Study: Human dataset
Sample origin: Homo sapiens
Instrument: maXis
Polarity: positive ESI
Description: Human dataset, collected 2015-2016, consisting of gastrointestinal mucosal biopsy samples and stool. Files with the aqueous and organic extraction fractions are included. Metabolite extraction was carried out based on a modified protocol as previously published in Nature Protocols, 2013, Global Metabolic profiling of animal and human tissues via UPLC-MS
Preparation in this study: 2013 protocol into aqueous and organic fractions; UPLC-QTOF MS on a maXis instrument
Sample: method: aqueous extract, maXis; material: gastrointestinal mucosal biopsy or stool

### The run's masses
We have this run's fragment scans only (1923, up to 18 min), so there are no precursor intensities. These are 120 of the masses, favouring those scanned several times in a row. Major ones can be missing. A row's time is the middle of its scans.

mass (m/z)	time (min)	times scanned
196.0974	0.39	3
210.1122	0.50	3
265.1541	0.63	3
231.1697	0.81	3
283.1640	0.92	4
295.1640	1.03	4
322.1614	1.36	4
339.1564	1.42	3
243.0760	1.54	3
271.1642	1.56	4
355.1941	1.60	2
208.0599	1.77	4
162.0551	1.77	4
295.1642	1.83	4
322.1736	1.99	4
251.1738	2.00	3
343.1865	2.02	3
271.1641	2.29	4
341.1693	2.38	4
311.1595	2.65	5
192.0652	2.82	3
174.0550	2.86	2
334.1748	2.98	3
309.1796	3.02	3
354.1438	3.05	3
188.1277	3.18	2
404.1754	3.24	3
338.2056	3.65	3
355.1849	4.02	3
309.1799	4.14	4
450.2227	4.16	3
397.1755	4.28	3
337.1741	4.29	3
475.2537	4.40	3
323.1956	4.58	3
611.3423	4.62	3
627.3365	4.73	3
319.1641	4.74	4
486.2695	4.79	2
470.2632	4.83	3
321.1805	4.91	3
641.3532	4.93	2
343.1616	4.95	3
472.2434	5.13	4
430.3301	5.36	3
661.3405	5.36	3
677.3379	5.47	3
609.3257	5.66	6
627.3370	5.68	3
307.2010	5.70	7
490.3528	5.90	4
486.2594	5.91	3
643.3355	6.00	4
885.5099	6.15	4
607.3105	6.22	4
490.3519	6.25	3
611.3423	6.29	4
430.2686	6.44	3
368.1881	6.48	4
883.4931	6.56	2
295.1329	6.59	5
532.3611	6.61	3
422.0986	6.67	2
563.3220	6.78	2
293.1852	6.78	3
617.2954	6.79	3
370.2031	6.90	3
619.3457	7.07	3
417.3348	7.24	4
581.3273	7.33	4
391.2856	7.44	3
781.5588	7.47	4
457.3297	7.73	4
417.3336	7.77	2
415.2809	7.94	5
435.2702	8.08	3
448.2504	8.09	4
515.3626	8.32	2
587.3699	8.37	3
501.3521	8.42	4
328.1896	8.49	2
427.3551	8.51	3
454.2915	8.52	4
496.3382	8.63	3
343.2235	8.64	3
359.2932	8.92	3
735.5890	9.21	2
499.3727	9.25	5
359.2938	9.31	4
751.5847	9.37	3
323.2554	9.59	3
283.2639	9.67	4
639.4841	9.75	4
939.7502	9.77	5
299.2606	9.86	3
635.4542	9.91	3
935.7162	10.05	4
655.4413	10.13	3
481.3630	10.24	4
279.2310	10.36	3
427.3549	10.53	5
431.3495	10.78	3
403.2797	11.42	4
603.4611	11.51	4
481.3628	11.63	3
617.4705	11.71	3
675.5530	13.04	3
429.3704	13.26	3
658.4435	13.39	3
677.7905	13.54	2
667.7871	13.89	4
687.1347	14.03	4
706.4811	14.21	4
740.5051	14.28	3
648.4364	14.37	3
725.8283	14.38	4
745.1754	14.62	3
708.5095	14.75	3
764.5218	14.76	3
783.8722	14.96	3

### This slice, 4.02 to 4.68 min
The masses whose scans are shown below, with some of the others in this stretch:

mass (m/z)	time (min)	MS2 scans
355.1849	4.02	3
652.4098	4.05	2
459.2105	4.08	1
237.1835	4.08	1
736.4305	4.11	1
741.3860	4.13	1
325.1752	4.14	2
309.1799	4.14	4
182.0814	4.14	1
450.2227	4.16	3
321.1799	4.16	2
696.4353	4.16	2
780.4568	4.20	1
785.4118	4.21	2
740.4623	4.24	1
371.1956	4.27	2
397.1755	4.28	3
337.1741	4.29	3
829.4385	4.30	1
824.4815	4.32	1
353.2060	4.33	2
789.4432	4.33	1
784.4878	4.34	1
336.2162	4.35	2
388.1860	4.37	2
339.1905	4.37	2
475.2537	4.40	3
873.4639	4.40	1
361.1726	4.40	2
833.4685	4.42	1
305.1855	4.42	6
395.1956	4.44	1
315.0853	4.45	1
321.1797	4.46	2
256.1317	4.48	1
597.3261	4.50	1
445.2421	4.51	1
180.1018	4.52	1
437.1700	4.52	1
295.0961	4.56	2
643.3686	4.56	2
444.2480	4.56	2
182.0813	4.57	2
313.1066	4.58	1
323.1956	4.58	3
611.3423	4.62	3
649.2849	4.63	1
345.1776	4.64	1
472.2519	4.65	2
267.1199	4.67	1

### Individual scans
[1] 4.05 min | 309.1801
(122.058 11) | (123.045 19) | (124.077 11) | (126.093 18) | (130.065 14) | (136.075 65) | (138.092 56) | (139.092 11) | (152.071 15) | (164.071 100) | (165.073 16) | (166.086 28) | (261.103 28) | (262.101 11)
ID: C16H25N2O4+; most likely C16H24N2O4 as [M+H]+. No structure assigned. This scan alone may not settle the call. (p = 0.77).
Assigned peaks: 166.086: C9H12NO2+; 164.071: C9H10NO2+; 152.071: C8H10NO2+; 138.092: C8H12NO+; 136.075: C8H10NO+; 130.065: C9H8N+; 123.045: C7H7O2+

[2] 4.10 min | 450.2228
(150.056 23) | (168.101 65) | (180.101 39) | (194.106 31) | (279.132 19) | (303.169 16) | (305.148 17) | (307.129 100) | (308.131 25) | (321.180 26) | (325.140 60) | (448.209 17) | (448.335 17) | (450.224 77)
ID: Formula candidates: C22H32N3O7+ 0.35. Mass differences fit C5H7NO3 to 321.180.

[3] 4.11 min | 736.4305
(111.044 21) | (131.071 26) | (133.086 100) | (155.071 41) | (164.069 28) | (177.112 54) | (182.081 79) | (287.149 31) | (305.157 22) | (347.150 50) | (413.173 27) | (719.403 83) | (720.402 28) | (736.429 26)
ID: Ion formula C32H66NO17+; adduct and structure open. (p = 0.92).
Assigned peaks: 736.429: C32H66NO17+ precursor; 720.402: C31H62NO17+ (loss of CH4); 719.403: C32H63O17+ (loss of NH3); 347.150: C19H23O6+; 287.149: C14H23O6+; 182.081: C9H12NO3+; 177.112: C8H17O4+; 155.071: C8H11O3+; 133.086: C6H13O3+; 111.044: C6H7O2+

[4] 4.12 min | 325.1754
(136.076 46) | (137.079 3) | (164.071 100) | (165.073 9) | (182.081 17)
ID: Ion formula probably C16H25N2O5+. This scan alone may not settle the call. (p = 0.64).
Assigned peaks: 182.081: C9H12NO3+; 164.071: C9H10NO2+; 136.076: C8H10NO+

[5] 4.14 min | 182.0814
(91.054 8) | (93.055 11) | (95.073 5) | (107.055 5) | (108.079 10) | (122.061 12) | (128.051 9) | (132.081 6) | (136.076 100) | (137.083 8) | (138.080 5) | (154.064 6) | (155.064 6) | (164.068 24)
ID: Ion formula C9H12NO3+; adduct and structure open. Possibly formed in the source. (p = 0.96).
Assigned peaks: 136.076: C8H10NO+ (loss of CH2O2); 122.061: C7H8NO+ (loss of C2H4O2); 93.055: C3H9O3+ (loss of C6H3N); 91.054: C7H7+ (loss of C2H5NO3)

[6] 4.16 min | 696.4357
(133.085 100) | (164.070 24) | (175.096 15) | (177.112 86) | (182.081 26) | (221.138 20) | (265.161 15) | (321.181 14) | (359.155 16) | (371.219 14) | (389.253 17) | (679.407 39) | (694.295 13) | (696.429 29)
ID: Ion formula probably C30H66NO16+. (p = 0.87). Likely class: Organooxygen compounds.
Assigned peaks: 696.429: C30H66NO16+ precursor; 679.407: C30H63O16+ (loss of NH3); 371.219: C23H31O4+; 359.155: C13H27O11+; 221.138: C10H21O5+; 182.081: C9H12NO3+; 177.112: C8H17O4+; 175.096: C8H15O4+; 164.070: C9H10NO2+; 133.085: C6H13O3+

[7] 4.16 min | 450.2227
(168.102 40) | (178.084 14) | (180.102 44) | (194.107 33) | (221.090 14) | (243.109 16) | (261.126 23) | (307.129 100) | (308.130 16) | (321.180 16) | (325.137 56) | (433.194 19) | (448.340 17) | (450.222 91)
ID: Formula candidates: C22H32N3O7+ 0.42. Mass differences fit C5H7NO3 to 321.180.

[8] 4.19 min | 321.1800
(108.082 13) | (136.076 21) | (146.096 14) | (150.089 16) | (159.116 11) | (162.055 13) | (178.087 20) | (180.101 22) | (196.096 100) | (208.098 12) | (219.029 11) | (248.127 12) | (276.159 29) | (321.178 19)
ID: Ion formula probably C17H25N2O4+. (p = 0.68).
Assigned peaks: 321.178: C17H25N2O4+ precursor; 276.159: C16H22NO3+ (loss of CH3NO); 248.127: C14H18NO3+ (loss of C3H7NO); 208.098: C11H14NO3+; 196.096: C10H14NO3+; 180.101: C10H14NO2+; 178.087: C10H12NO2+; 162.055: C9H8NO2+; 159.116: C12H15+; 146.096: C10H12N+; 136.076: C8H10NO+

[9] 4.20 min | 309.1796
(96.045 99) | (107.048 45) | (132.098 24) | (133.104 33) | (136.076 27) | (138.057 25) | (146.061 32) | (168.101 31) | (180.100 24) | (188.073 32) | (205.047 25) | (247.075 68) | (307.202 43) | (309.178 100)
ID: Fragments with one fitting formula: 136.076 C8H10NO+, 96.045 C5H6NO+. Commonly read as 136.076 (tyrosine immonium), though other structures fit.

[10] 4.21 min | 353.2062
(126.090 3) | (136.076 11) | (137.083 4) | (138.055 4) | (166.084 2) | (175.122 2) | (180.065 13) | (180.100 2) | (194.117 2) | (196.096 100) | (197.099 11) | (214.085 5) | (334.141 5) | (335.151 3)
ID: Formula candidates: C18H29N2O5+ 0.22. Fragments with one fitting formula: 136.076 C8H10NO+.

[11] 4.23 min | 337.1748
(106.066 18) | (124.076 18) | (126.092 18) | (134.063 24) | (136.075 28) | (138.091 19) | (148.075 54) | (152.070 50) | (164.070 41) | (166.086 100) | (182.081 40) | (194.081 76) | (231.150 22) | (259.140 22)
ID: Ion formula probably C17H25N2O5+. (p = 0.60).
Assigned peaks: 231.150: C14H19N2O+; 194.081: C10H12NO3+; 182.081: C9H12NO3+; 166.086: C9H12NO2+; 164.070: C9H10NO2+; 152.070: C8H10NO2+; 148.075: C9H10NO+; 138.091: C8H12NO+; 136.075: C8H10NO+; 126.092: C7H12NO+; 124.076: C7H10NO+; 106.066: C7H8N+

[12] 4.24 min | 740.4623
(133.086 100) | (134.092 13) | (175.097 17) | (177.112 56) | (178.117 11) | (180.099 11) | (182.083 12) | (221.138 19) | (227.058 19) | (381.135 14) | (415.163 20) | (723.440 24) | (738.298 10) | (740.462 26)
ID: HO-PEG16-OH, OCCOCCOCCOCCOCCOCCOCCOCCOCCOCCOCCOCCOCCOCCOCCOCCO; C32H66O17, [M+NH4]+. No standard was run. (p = 0.91).
Assigned peaks: 740.462: C32H70NO17+ precursor; 723.440: C32H67O17+ (loss of NH3); 227.058: C13H9NO3+•; 221.138: C10H21O5+ (*CCOCCOCCOCCOCCO); 177.112: C8H17O4+ (*CCOCCOCCOCCO); 175.097: C8H15O4+; 133.086: C6H13O3+ (*CCOCCOCCO)
Ranked candidates for C32H66O17 [M+NH4]+: 0.91 HO-PEG16-OH, OCCOCCOCCOCCOCCOCCOCCOCCOCCOCCOCCOCCOCCOCCOCCOCCO; 0.09 none of these

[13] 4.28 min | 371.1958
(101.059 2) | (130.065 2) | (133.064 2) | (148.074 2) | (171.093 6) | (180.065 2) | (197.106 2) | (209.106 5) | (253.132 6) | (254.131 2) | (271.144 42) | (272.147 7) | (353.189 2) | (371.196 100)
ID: C21H27N2O4+; most likely C21H26N2O4 as [M+H]+. No structure assigned. (p = 0.83).
Assigned peaks: 371.196: C21H27N2O4+ precursor; 271.144: C16H19N2O2+; 253.132: C16H17N2O+; 209.106: C14H13N2+; 197.106: C13H13N2+; 180.065: C9H10NO3+; 133.064: C9H9O+; 130.065: C9H8N+; 101.059: C5H9O2+

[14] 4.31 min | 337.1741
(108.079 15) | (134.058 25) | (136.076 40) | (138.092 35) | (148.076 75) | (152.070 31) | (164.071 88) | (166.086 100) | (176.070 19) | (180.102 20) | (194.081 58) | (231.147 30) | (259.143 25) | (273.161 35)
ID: Ion formula probably C17H25N2O5+. (p = 0.86).
Assigned peaks: 259.143: C15H19N2O2+ (loss of C2H6O3); 231.147: C14H19N2O+; 194.081: C10H12NO3+; 180.102: C10H14NO2+; 176.070: C10H10NO2+; 166.086: C9H12NO2+; 164.071: C9H10NO2+; 152.070: C8H10NO2+; 148.076: C9H10NO+; 138.092: C8H12NO+; 136.076: C8H10NO+

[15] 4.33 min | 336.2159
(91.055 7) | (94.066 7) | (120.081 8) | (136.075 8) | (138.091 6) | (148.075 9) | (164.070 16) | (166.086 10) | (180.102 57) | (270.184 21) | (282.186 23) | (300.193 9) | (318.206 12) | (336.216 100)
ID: C19H30NO4+; most likely C19H29NO4 as [M+H]+. No structure assigned. (p = 0.83).
Assigned peaks: 336.216: C19H30NO4+ precursor; 318.206: C19H28NO3+ (loss of H2O); 282.186: C19H24NO+ (loss of 3 H2O); 270.184: C18H24NO+; 180.102: C10H14NO2+; 166.086: C9H12NO2+; 164.070: C9H10NO2+; 148.075: C9H10NO+; 138.091: C8H12NO+; 136.075: C8H10NO+; 120.081: C8H10N+; 94.066: C6H8N+

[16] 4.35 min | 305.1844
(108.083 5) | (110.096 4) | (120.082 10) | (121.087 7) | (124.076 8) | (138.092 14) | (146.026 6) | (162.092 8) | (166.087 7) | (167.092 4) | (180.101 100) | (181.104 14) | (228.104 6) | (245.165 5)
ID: C17H25N2O3+; most likely C17H24N2O3 as [M+H]+. No structure assigned. This scan alone may not settle the call. (p = 0.77).
Assigned peaks: 245.165: C15H21N2O+ (loss of C2H4O2); 180.101: C10H14NO2+; 166.087: C9H12NO2+; 162.092: C10H12NO+; 138.092: C8H12NO+; 124.076: C7H10NO+; 120.082: C8H10N+; 110.096: C7H12N+

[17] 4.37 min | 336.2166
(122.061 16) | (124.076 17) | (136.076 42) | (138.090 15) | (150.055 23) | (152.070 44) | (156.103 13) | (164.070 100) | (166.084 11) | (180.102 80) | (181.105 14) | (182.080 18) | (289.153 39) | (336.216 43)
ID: C19H30NO4+; most likely C19H29NO4 as [M+H]+. No structure assigned. This scan alone may not settle the call. (p = 0.79).
Assigned peaks: 336.216: C19H30NO4+ precursor; 182.080: C9H12NO3+; 180.102: C10H14NO2+; 164.070: C9H10NO2+; 152.070: C8H10NO2+; 150.055: C8H8NO2+; 138.090: C8H12NO+; 136.076: C8H10NO+; 124.076: C7H10NO+

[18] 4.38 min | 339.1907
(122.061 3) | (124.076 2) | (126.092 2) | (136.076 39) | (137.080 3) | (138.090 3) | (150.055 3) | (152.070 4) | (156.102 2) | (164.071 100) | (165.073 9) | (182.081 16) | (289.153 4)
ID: Ion formula probably C17H27N2O5+. This ion alone may not settle the call. (p = 0.82).
Assigned peaks: 289.153: C16H21N2O3+; 182.081: C9H12NO3+; 164.071: C9H10NO2+; 152.070: C8H10NO2+; 136.076: C8H10NO+

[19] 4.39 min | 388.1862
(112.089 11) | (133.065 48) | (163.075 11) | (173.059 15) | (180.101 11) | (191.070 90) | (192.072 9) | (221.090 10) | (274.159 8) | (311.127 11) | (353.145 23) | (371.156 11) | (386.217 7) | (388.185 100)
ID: C20H26N3O5+; most likely C20H25N3O5 as [M+H]+. No structure assigned. (p = 0.80).
Assigned peaks: 388.185: C20H26N3O5+ precursor; 311.127: C19H19O4+ (loss of CH7N3O); 191.070: C11H11O3+; 180.101: C10H14NO2+; 173.059: C11H9O2+; 163.075: C10H11O2+; 133.065: C9H9O+

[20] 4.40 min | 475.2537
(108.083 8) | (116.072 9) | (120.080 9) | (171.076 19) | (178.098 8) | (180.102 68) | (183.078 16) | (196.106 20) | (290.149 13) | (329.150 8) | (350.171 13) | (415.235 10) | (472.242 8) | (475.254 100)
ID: Mass differences fit C2H4O2 to 415.235. Fragments with one fitting formula: 120.080 C8H10N+.

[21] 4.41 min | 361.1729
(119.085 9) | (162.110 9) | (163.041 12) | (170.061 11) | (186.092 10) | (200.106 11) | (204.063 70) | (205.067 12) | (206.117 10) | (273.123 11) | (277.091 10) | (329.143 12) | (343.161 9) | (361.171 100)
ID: Fragments with one fitting formula: 119.085 C9H11+.

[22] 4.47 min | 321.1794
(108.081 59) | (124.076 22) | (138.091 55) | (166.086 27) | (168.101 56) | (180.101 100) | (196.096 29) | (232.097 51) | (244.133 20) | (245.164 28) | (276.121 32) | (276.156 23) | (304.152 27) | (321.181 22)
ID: Ion formula probably C17H25N2O4+. (p = 0.88).
Assigned peaks: 321.181: C17H25N2O4+ precursor; 304.152: C17H22NO4+ (loss of NH3); 245.164: C15H21N2O+ (loss of C2H4O3); 244.133: C15H18NO2+ (loss of C2H7NO2); 232.097: C13H14NO3+ (loss of C4H11NO); 196.096: C10H14NO3+; 180.101: C10H14NO2+; 168.101: C9H14NO2+; 166.086: C9H12NO2+; 138.091: C8H12NO+; 124.076: C7H10NO+; 108.081: C7H10N+

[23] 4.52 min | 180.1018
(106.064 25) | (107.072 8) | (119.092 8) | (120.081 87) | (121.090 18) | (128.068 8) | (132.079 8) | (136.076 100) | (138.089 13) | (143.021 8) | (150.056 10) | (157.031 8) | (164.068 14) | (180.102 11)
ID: C10H14NO2+; most likely C10H13NO2 as [M+H]+. No structure assigned. (p = 0.94).
Assigned peaks: 180.102: C10H14NO2+ precursor; 150.056: C8H8NO2+ (loss of C2H6); 136.076: C8H10NO+ (loss of C2H4O); 120.081: C8H10N+ (loss of C2H4O2)

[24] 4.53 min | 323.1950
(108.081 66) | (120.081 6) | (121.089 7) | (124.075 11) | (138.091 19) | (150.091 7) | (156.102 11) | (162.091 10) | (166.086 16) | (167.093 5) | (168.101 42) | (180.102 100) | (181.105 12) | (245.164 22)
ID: Ion formula probably C17H27N2O4+. (p = 0.64).
Assigned peaks: 245.164: C15H21N2O+ (loss of C2H6O3); 180.102: C10H14NO2+; 168.101: C9H14NO2+; 166.086: C9H12NO2+; 162.091: C10H12NO+; 156.102: C8H14NO2+; 150.091: C9H12NO+; 138.091: C8H12NO+; 124.075: C7H10NO+; 120.081: C8H10N+; 108.081: C7H10N+

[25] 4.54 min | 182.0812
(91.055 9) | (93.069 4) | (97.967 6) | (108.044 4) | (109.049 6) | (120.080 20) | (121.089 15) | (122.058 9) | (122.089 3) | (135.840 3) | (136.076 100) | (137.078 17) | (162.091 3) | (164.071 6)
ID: C9H12NO3+; most likely C9H11NO3 as [M+H]+. No structure assigned. (p = 0.95).
Assigned peaks: 164.071: C9H10NO2+ (loss of H2O); 136.076: C8H10NO+ (loss of CH2O2); 121.089: C8H11N+•; 120.080: C8H10N+ (loss of CH2O3); 93.069: C7H9+ (loss of C2H3NO3); 91.055: C7H7+ (loss of C2H5NO3)

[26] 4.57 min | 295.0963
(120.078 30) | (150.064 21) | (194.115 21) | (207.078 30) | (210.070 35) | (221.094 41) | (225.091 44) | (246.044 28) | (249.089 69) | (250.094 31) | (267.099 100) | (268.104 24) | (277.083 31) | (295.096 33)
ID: Ion formula C18H15O4+; adduct and structure open. Much of the strong signal is not assigned to this ion.

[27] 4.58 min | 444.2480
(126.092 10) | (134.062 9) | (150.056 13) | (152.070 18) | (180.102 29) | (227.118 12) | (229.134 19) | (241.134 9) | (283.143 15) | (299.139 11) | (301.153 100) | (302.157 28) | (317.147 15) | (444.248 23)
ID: C24H34N3O5+; most likely C24H33N3O5 as [M+H]+. No structure assigned. (p = 0.87). Likely class: Tetrapyrroles and derivatives.
Assigned peaks: 444.248: C24H34N3O5+ precursor; 301.153: C17H21N2O3+; 299.139: C17H19N2O3+; 283.143: C17H19N2O2+; 241.134: C15H17N2O+; 229.134: C14H17N2O+; 227.118: C14H15N2O+; 180.102: C10H14NO2+; 152.070: C8H10NO2+; 126.092: C7H12NO+

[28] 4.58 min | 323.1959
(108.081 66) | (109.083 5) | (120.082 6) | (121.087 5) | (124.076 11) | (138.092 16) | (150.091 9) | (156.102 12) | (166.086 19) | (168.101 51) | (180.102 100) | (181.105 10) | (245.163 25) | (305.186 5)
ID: Ion formula probably C17H27N2O4+. (p = 0.64).
Assigned peaks: 305.186: C17H25N2O3+ (loss of H2O); 245.163: C15H21N2O+ (loss of C2H6O3); 180.102: C10H14NO2+; 168.101: C9H14NO2+; 166.086: C9H12NO2+; 156.102: C8H14NO2+; 150.091: C9H12NO+; 138.092: C8H12NO+; 124.076: C7H10NO+; 108.081: C7H10N+

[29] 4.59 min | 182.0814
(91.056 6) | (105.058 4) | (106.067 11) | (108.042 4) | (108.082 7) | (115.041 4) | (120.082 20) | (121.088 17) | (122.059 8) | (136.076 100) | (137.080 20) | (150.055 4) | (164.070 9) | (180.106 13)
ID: C9H12NO3+; most likely C9H11NO3 as [M+H]+. No structure assigned. This scan alone may not settle the call. (p = 0.91).
Assigned peaks: 164.070: C9H10NO2+ (loss of H2O); 136.076: C8H10NO+ (loss of CH2O2); 122.059: C7H8NO+ (loss of C2H4O2); 121.088: C8H11N+•

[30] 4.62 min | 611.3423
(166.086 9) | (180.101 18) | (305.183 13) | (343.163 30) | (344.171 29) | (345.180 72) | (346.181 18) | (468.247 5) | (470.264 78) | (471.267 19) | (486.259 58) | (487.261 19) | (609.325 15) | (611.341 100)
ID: C33H47N4O7+; most likely C33H46N4O7 as [M+H]+. No structure assigned. (p = 0.78). Likely class: Tetrapyrroles and derivatives. This scan alone may not settle the call.
Assigned peaks: 611.341: C33H47N4O7+ precursor; 486.259: C26H36N3O6+; 470.264: C26H36N3O5+; 468.247: C26H34N3O5+; 345.180: C19H25N2O4+; 344.171: C16H26NO7+; 343.163: C19H23N2O4+; 180.101: C10H14NO2+; 166.086: C9H12NO2+

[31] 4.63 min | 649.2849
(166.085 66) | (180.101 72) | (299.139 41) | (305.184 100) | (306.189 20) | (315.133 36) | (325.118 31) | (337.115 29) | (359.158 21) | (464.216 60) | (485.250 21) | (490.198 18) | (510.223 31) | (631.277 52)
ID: C34H41N4O9+; most likely C34H40N4O9 as [M+H]+. No structure assigned. (p = 0.98). Likely class: Tetrapyrroles and derivatives.
Assigned peaks: 631.277: C34H39N4O8+ (loss of H2O); 510.223: C27H32N3O7+; 464.216: C26H30N3O5+; 325.118: C18H17N2O4+; 315.133: C17H19N2O4+; 305.184: C17H25N2O3+; 299.139: C17H19N2O3+; 180.101: C10H14NO2+; 166.085: C9H12NO2+
Ranked candidates for C34H40N4O9 [M+H]+: 0.12 CC1=C(CCO)C(=O)NC1Cc1[nH]c(C2c3[nH]c(Cc4[nH]c(C=O)c(C)c4CCO)c(C)c3C(=O)C2C(=O)O)c(CCC(=O)O)c1C (in silico); 0.88 none of these

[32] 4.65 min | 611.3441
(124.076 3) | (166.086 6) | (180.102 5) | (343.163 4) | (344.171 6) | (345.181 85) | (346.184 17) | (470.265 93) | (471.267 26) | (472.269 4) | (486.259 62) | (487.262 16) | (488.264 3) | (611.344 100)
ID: C33H47N4O7+; most likely C33H46N4O7 as [M+H]+. No structure assigned. This scan alone may not settle the call. (p = 0.72).
Assigned peaks: 611.344: C33H47N4O7+ precursor; 486.259: C26H36N3O6+; 470.265: C26H36N3O5+; 345.181: C19H25N2O4+; 344.171: C16H26NO7+; 180.102: C10H14NO2+; 166.086: C9H12NO2+

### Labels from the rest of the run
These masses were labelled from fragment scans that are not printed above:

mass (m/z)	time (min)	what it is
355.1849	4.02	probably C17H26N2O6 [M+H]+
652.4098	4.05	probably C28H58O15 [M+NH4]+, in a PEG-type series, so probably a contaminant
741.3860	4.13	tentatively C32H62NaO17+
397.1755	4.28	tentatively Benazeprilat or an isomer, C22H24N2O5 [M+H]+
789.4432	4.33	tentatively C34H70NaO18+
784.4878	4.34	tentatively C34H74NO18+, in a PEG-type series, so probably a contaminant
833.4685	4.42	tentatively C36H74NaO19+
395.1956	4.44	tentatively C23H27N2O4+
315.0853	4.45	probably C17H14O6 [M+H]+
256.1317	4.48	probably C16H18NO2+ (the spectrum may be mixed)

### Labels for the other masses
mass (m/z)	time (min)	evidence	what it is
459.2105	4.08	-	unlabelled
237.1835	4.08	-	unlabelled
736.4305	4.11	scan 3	C32H66NO17+, in a PEG-type series, so probably a contaminant
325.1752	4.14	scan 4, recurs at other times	tentatively C16H25N2O5+ (perhaps background, or a peak's tail)
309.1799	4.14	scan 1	probably C16H24N2O4 [M+H]+
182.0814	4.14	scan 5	C9H12NO3+
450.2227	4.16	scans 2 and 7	unlabelled
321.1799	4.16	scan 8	tentatively C17H25N2O4+
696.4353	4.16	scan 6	tentatively C30H66NO16+, in a PEG-type series, so probably a contaminant
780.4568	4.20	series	likely a PEG-type polymer or detergent, one of a series 44.026 Da apart in neutral mass
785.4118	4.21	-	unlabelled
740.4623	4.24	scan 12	HO-PEG16-OH, C32H66O17 [M+NH4]+, usually a lab contaminant
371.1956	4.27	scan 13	probably C21H26N2O4 [M+H]+
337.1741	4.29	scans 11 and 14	tentatively C17H25N2O5+
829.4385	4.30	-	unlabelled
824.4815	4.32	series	likely a PEG-type polymer or detergent, one of a series 44.026 Da apart in neutral mass
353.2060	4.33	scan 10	unlabelled
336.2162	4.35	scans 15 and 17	probably C19H29NO4 [M+H]+
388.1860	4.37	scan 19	probably C20H25N3O5 [M+H]+
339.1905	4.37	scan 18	tentatively C17H27N2O5+
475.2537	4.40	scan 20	unlabelled
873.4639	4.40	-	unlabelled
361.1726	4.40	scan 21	unlabelled
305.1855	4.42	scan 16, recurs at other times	probably C17H24N2O3 [M+H]+ (perhaps background, or a peak's tail)
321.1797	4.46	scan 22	tentatively C17H25N2O4+
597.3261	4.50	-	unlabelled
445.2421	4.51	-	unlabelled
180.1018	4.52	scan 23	probably C10H13NO2 [M+H]+
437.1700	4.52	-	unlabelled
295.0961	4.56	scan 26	probably C18H15O4+ (the spectrum may be mixed)
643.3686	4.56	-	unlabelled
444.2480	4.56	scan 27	probably C24H33N3O5 [M+H]+
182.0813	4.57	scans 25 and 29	probably C9H11NO3 [M+H]+
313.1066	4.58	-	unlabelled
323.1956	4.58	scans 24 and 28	tentatively C17H27N2O4+
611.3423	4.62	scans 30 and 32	probably C33H46N4O7 [M+H]+
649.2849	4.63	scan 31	probably C34H40N4O9 [M+H]+
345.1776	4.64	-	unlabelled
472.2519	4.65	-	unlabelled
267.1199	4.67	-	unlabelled